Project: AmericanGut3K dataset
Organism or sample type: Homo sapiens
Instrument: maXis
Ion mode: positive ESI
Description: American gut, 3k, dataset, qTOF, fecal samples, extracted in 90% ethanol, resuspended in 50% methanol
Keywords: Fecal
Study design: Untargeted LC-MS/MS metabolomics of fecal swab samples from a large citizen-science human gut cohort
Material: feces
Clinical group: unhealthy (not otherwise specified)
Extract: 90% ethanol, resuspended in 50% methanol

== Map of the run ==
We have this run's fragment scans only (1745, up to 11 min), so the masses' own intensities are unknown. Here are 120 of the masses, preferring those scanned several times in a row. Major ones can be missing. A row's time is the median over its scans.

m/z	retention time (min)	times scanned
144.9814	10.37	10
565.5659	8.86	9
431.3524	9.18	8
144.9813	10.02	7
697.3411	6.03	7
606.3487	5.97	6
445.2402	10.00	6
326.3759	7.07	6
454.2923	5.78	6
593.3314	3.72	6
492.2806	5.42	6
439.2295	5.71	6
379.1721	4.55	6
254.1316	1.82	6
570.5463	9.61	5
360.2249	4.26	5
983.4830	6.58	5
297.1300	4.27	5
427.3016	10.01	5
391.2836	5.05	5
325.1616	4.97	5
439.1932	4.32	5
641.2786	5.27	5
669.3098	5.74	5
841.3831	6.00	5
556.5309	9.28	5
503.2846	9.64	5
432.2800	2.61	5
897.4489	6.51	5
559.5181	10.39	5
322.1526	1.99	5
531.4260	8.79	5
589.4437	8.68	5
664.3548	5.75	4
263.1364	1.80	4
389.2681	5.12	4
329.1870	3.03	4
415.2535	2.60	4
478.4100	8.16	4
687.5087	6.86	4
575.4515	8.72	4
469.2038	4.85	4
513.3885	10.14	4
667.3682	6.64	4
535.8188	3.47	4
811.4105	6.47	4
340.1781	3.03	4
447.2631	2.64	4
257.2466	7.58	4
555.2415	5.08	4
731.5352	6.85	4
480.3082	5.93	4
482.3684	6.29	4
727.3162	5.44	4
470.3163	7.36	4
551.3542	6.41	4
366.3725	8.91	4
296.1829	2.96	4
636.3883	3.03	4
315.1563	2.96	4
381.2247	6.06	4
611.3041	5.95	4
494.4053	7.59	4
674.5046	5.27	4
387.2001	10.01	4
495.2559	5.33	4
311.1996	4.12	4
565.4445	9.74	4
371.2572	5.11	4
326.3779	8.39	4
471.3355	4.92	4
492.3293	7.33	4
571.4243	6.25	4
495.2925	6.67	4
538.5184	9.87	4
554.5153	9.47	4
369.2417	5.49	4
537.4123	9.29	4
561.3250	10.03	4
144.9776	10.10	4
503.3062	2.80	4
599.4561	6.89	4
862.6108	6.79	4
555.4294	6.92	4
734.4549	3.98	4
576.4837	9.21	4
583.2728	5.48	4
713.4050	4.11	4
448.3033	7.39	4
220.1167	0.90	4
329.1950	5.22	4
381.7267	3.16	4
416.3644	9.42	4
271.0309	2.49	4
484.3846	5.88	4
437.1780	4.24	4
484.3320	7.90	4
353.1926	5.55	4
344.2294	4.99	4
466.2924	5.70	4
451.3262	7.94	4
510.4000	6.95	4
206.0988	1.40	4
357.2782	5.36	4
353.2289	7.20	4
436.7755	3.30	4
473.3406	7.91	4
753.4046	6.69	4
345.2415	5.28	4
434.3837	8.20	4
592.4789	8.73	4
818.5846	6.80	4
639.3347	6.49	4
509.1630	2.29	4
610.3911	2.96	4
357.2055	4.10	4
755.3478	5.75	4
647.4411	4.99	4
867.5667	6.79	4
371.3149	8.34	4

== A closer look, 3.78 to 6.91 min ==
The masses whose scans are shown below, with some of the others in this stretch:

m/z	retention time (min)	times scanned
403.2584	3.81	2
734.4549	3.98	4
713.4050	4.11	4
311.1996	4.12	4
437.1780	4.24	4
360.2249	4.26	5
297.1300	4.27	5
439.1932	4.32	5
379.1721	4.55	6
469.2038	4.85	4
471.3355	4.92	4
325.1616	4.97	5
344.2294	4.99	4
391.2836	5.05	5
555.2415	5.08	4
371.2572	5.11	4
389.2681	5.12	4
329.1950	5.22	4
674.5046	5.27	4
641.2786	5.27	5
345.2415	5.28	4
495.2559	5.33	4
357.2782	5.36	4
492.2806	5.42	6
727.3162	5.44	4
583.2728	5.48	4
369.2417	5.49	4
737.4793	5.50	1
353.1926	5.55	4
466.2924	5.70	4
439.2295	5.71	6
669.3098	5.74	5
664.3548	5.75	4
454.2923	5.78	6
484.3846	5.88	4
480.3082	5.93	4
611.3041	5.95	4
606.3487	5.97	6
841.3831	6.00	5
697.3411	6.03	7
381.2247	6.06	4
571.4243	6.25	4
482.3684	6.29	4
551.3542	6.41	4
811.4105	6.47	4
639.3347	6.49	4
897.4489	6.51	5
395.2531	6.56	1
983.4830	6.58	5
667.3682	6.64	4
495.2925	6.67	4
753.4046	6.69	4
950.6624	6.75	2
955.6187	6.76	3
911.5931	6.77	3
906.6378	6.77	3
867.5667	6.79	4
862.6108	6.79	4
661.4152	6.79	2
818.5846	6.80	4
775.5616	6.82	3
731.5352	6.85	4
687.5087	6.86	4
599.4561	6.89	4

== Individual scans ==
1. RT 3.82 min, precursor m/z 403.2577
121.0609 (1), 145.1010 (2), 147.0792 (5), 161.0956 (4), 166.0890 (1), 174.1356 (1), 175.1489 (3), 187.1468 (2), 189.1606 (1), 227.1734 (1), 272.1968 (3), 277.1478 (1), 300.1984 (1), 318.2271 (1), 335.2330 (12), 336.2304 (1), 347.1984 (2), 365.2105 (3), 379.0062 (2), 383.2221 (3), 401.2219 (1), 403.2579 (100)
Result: Fragments with one fitting formula: 145.1010 C11H13+. No formula scored well. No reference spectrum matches.

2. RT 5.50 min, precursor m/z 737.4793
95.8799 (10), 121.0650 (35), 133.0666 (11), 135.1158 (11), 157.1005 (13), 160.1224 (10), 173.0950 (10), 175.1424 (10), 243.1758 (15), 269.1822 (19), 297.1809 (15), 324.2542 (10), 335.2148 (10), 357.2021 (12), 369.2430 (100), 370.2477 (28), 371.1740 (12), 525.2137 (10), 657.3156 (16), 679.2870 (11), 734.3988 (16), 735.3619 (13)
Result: The ion at 369.2430 would be the monomer if this is a proton-bound dimer. Fragments with one fitting formula: 157.1005 C12H13+, 135.1158 C10H15+, 121.0650 C8H9O+. No formula scored well. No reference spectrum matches.

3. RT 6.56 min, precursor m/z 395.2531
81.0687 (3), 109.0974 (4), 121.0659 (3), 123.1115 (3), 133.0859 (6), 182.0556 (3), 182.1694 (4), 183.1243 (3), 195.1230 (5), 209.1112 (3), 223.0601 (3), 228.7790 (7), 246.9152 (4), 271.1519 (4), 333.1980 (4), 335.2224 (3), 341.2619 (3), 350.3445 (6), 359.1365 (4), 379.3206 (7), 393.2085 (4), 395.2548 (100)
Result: Best ion formula, uncertain: C24H36NaO3+. Another ion of the same compound would help confirm this.

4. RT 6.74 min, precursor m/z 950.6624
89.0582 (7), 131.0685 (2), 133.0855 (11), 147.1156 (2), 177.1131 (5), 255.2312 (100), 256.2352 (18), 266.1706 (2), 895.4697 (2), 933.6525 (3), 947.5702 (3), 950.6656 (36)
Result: [M+NH4]+ of C46H92O18; probably CCCCCCCCCCCCCC(=O)OCCOCCOCCOCCOCCOCCOCCOCCOCCOCCOCCOCCOCCOCCOCCOCCO or a near isomer. Likely class: Fatty Acyls.
Peaks:
950.6656: C46H96NO18+ (precursor)
255.2312: C16H31O2+
133.0855: C6H13O3+

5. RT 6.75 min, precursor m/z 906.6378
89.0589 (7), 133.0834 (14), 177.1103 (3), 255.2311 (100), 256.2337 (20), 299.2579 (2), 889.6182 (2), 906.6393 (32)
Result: [2M+NH4]+ of C31H40O2; a weak lead is Menaquinone-4, CC(C)=CCCC(C)=CCCC(C)=CCCC(C)=CCC1=C(C)C(=O)c2ccccc2C1=O or something close to it. Another ion of the same compound would help confirm this.
Peaks:
906.6393: C62H84NO4+ (precursor)
255.2311: C16H31O2+

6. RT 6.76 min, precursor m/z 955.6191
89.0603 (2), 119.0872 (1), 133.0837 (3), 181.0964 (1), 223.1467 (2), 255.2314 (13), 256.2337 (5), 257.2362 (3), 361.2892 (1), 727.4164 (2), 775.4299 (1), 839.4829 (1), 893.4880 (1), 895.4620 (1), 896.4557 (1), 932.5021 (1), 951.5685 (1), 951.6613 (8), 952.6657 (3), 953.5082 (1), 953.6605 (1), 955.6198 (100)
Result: Appears at about the same time as scan 4, and the two masses fit one molecule, C46H92O18, as [M+NH4]+ there and [M+Na]+ here. The ion is then C46H92NaO18+.

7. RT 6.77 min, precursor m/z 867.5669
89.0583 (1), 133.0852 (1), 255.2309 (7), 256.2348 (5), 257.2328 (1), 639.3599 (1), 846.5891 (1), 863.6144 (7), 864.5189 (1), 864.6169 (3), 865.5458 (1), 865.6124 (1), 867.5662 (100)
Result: Best ion formula, uncertain: C42H84NaO16+. Another ion of the same compound would help confirm this.

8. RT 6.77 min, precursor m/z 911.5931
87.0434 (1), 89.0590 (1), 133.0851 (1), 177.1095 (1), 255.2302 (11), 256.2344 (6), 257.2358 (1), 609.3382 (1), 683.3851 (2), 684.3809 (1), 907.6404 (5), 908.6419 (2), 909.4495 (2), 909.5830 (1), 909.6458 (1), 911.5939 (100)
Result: Appears at about the same time as scan 5, and the two masses fit one molecule, C31H40O2, as [2M+NH4]+ there and [2M+Na]+ here. From this scan alone: [M+Na]+ of C44H88O17; probably CCCCCCCCCCCCCC(=O)OCCOCCOCCOCCOCCOCCOCCOCCOCCOCCOCCOCCOCCOCCOCCO or a near isomer.

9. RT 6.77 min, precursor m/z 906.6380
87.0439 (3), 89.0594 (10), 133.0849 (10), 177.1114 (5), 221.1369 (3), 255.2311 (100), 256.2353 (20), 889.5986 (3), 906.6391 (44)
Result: Elutes with scan 8, and together they fit one molecule, C44H88O17, as [M+Na]+ there and [M+NH4]+ here. [M+NH4]+ of C44H88O17; probably CCCCCCCCCCCCCC(=O)OCCOCCOCCOCCOCCOCCOCCOCCOCCOCCOCCOCCOCCOCCOCCO or a near isomer. Likely class: Fatty Acyls.
Peaks:
906.6391: C44H92NO17+ (precursor)
255.2311: C16H31O2+
177.1114: C8H17O4+
133.0849: C6H13O3+
89.0594: C4H9O2+

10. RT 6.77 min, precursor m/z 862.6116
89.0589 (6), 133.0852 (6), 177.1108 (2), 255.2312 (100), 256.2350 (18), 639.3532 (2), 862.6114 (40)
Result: [M+NH4]+ of C42H84O16; probably CCCCCCCCCCCCCC(=O)OCCOCCOCCOCCOCCOCCOCCOCCOCCOCCOCCOCCOCCOCCO or a near isomer.
Peaks:
862.6114: C42H88NO16+ (precursor)
255.2312: C16H31O2+
133.0852: C6H13O3+
89.0589: C4H9O2+

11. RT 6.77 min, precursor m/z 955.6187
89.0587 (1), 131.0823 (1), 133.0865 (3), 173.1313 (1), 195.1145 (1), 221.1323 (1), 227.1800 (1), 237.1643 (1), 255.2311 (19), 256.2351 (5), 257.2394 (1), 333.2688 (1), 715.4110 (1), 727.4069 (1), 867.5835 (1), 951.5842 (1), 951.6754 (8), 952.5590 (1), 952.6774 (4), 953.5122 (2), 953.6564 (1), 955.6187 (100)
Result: Elutes with scan 4, and together they fit one molecule, C46H92O18, as [M+NH4]+ there and [M+Na]+ here. [M+Na]+ of C46H92O18; a weak lead is CCCCCCCCCCCCCC(=O)OCCOCCOCCOCCOCCOCCOCCOCCOCCOCCOCCOCCOCCOCCOCCOCCO or something close to it. Likely class: Fatty Acyls. Another ion of the same compound would help confirm this.
Peaks:
955.6187: C46H92NaO18+ (precursor)
727.4069: C32H64NaO16+
255.2311: C16H31O2+
237.1643: C18H21+
227.1800: C17H23+
221.1323: C17H17+
173.1313: C13H17+
133.0865: C6H13O3+
89.0587: C4H9O2+

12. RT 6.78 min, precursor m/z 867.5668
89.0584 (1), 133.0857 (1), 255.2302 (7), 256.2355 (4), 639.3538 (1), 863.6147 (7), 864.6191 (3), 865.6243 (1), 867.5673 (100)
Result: Elutes with scan 10, and together they fit one molecule, C42H84O16, as [M+NH4]+ there and [M+Na]+ here. The ion is then C42H84NaO16+.

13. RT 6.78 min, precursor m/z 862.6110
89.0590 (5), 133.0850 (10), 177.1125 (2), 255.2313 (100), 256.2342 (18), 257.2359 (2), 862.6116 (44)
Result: [M+NH4]+ of C42H84O16; probably CCCCCCCCCCCCCC(=O)OCCOCCOCCOCCOCCOCCOCCOCCOCCOCCOCCOCCOCCOCCO or a near isomer. Likely class: Fatty Acyls.
Peaks:
862.6116: C42H88NO16+ (precursor)
255.2313: C16H31O2+
133.0850: C6H13O3+
89.0590: C4H9O2+

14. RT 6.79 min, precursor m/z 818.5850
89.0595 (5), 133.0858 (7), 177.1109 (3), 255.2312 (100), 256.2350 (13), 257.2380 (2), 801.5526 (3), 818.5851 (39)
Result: [M+NH4]+ of C40H80O15; probably CCCCCCCCCCCCCC(=O)OCCOCCOCCOCCOCCOCCOCCOCCOCCOCCOCCOCCOCCO or a near isomer. Likely class: Fatty Acyls.
Peaks:
818.5851: C40H84NO15+ (precursor)
255.2312: C16H31O2+
133.0858: C6H13O3+
89.0595: C4H9O2+

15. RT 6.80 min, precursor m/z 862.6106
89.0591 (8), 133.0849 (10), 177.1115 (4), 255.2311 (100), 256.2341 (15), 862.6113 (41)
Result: [M+NH4]+ of C42H84O16; probably CCCCCCCCCCCCCC(=O)OCCOCCOCCOCCOCCOCCOCCOCCOCCOCCOCCOCCOCCOCCO or a near isomer. Likely class: Fatty Acyls.
Peaks:
862.6113: C42H88NO16+ (precursor)
255.2311: C16H31O2+
133.0849: C6H13O3+
89.0591: C4H9O2+

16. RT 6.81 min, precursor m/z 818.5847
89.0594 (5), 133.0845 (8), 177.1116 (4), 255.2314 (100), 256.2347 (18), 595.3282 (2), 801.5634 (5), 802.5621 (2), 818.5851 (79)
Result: [M+NH4]+ of C40H80O15; probably CCCCCCCCCCCCCC(=O)OCCOCCOCCOCCOCCOCCOCCOCCOCCOCCOCCOCCOCCO or a near isomer.
Peaks:
818.5851: C40H84NO15+ (precursor)
255.2314: C16H31O2+
177.1116: C8H17O4+
89.0594: C4H9O2+

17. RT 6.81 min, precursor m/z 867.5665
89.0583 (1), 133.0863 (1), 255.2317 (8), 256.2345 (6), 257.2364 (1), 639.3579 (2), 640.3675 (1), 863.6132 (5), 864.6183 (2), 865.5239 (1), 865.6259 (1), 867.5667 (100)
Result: Elutes with scan 10, and together they fit one molecule, C42H84O16, as [M+NH4]+ there and [M+Na]+ here. So this ion is probably C42H84NaO16+.

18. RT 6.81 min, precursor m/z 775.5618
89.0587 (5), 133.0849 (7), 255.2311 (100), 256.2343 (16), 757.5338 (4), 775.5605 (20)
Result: Best ion formula, uncertain: C39H81O14+. What was isolated is the M+2 isotope of that ion.

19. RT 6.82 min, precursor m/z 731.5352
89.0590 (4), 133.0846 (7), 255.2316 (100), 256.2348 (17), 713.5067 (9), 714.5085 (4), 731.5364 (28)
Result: Best ion formula, uncertain: C37H77O13+. What was isolated is the M+2 isotope of that ion.

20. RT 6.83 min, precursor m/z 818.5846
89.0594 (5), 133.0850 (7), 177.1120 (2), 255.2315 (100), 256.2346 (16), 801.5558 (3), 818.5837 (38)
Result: [M+NH4]+ of C40H80O15; probably CCCCCCCCCCCCCC(=O)OCCOCCOCCOCCOCCOCCOCCOCCOCCOCCOCCOCCOCCO or a near isomer. Likely class: Fatty Acyls.
Peaks:
818.5837: C40H84NO15+ (precursor)
255.2315: C16H31O2+
133.0850: C6H13O3+
89.0594: C4H9O2+

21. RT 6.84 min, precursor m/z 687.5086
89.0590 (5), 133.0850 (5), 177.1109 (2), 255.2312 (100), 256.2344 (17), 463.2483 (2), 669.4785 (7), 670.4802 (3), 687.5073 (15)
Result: Best ion formula, uncertain: C35H73O12+. What was isolated is the M+2 isotope of that ion.

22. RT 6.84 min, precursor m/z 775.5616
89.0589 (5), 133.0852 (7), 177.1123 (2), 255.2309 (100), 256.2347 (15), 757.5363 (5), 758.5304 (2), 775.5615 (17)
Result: Best ion formula, uncertain: C39H81O14+. What was isolated is the M+2 isotope of that ion.

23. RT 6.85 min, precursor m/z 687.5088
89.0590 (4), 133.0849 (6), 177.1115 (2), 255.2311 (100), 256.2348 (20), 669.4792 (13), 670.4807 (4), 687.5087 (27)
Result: C35H73O12+; most likely C35H72O12 as [M+H]+. No structure assigned. Likely class: Organooxygen compounds. What was isolated is the M+2 isotope of that ion.

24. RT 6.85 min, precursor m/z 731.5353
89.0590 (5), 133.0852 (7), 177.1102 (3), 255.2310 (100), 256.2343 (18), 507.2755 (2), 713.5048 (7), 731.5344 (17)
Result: Best ion formula, uncertain: C37H77O13+. What was isolated is the M+2 isotope of that ion.

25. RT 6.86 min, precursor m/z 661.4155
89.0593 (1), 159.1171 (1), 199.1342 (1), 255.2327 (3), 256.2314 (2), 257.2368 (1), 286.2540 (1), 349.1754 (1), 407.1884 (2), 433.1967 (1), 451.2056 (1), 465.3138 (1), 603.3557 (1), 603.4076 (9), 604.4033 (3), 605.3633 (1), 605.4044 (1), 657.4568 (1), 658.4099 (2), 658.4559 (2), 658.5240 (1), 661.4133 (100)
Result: C32H62NaO12+; most likely C32H62O12 as [M+Na]+. No structure assigned. This scan alone may not settle the call.
Peaks:
661.4133: C32H62NaO12+ (precursor)
255.2327: C16H31O2+
159.1171: C12H15+
89.0593: C4H9O2+
Chance of each structure for C32H62O12 [M+Na]+:
19% CCCCCCCCCCCCCC(=O)OCCOCCOCCOCCOCCOCCOCCOCCOCC(=O)O (in silico)
81% none of these

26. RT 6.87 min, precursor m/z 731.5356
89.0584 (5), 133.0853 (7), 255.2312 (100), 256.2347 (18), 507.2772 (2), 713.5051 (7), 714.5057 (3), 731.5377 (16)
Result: Best ion formula, uncertain: C37H77O13+. What was isolated is the M+2 isotope of that ion.

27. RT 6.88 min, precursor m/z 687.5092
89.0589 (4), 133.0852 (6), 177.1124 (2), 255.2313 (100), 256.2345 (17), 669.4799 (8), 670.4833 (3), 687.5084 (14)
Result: Best ion formula, uncertain: C35H73O12+. Likely class: Organooxygen compounds. What was isolated is the M+2 isotope of that ion.

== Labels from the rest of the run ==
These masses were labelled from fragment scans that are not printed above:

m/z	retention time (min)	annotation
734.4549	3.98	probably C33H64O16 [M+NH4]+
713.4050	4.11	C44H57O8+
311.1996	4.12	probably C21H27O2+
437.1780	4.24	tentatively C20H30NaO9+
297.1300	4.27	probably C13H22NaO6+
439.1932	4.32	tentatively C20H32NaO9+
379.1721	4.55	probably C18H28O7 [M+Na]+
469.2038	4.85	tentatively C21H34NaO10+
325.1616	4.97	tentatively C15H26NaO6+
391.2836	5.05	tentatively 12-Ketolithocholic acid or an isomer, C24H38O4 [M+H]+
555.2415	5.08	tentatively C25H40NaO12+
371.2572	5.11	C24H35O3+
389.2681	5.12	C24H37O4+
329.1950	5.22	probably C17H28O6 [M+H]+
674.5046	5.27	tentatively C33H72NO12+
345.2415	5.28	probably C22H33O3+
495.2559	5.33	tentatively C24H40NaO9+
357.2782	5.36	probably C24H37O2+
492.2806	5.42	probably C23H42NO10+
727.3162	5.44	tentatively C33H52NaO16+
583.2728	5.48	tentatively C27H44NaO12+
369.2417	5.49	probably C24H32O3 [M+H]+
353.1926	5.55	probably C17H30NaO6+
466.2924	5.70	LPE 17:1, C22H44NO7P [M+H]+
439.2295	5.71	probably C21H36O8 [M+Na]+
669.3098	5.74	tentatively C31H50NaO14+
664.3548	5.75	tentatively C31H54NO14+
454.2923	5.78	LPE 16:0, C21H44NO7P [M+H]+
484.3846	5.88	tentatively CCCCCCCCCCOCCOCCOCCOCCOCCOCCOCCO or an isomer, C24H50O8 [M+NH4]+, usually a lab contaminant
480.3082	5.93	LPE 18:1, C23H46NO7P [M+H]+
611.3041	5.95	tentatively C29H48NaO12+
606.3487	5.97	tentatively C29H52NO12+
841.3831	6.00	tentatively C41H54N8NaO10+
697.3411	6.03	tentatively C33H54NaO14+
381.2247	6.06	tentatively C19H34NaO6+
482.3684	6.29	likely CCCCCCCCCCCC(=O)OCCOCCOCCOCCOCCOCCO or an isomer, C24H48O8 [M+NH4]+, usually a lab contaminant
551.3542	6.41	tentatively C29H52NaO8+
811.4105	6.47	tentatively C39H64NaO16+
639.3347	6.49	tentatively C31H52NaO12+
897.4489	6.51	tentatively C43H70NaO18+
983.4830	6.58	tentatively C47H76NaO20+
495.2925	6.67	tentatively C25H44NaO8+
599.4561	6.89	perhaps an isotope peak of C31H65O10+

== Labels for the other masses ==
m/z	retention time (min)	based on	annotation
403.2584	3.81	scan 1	unlabelled
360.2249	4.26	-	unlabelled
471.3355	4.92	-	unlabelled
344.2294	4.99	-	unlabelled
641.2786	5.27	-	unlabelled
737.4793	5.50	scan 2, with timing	probably [2M+H]+ of the molecule that gives 369.2417 (C24H32O3)
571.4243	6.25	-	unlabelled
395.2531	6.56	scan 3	tentatively C24H36NaO3+
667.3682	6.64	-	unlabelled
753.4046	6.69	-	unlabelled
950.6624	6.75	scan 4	likely CCCCCCCCCCCCCC(=O)OCCOCCOCCOCCOCCOCCOCCOCCOCCOCCOCCOCCOCCOCCOCCOCCO or an isomer, C46H92O18 [M+NH4]+, usually a lab contaminant
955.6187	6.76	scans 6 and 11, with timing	probably [M+Na]+ of the molecule that gives 950.6624 (C46H92O18), usually a lab contaminant
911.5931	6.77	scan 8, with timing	probably [M+Na]+ of the molecule that gives 906.6378 (C44H88O17), usually a lab contaminant
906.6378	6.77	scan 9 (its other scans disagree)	likely CCCCCCCCCCCCCC(=O)OCCOCCOCCOCCOCCOCCOCCOCCOCCOCCOCCOCCOCCOCCOCCO or an isomer, C44H88O17 [M+NH4]+, usually a lab contaminant
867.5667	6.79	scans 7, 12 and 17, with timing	probably [M+Na]+ of the molecule that gives 862.6108 (C42H84O16), usually a lab contaminant
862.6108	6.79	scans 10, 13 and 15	likely CCCCCCCCCCCCCC(=O)OCCOCCOCCOCCOCCOCCOCCOCCOCCOCCOCCOCCOCCOCCO or an isomer, C42H84O16 [M+NH4]+, usually a lab contaminant
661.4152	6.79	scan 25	probably C32H62O12 [M+Na]+
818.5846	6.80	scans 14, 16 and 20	likely CCCCCCCCCCCCCC(=O)OCCOCCOCCOCCOCCOCCOCCOCCOCCOCCOCCOCCOCCO or an isomer, C40H80O15 [M+NH4]+, usually a lab contaminant
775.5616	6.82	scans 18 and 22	perhaps an isotope peak of C39H81O14+
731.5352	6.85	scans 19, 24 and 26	perhaps an isotope peak of C37H77O13+
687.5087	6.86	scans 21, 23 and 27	perhaps an isotope peak of C35H73O12+

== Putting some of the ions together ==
- At 5.49 min, 2 masses probably come from one molecule, C24H32O3: 369.2417 [M+H]+ and 737.4793 [2M+H]+.
- At 6.75 min, 2 masses probably come from one molecule, likely CCCCCCCCCCCCCC(=O)OCCOCCOCCOCCOCCOCCOCCOCCOCCOCCOCCOCCOCCOCCOCCOCCO or an isomer (C46H92O18), usually a lab contaminant: 950.6624 [M+NH4]+ and 955.6187 [M+Na]+.
- At 6.77 min, 2 masses probably come from one molecule, likely CCCCCCCCCCCCCC(=O)OCCOCCOCCOCCOCCOCCOCCOCCOCCOCCOCCOCCOCCOCCOCCO or an isomer (C44H88O17), usually a lab contaminant: 906.6378 [M+NH4]+ and 911.5931 [M+Na]+.
- At 6.79 min, 2 masses probably come from one molecule, likely CCCCCCCCCCCCCC(=O)OCCOCCOCCOCCOCCOCCOCCOCCOCCOCCOCCOCCOCCOCCO or an isomer (C42H84O16), usually a lab contaminant: 862.6108 [M+NH4]+ and 867.5667 [M+Na]+.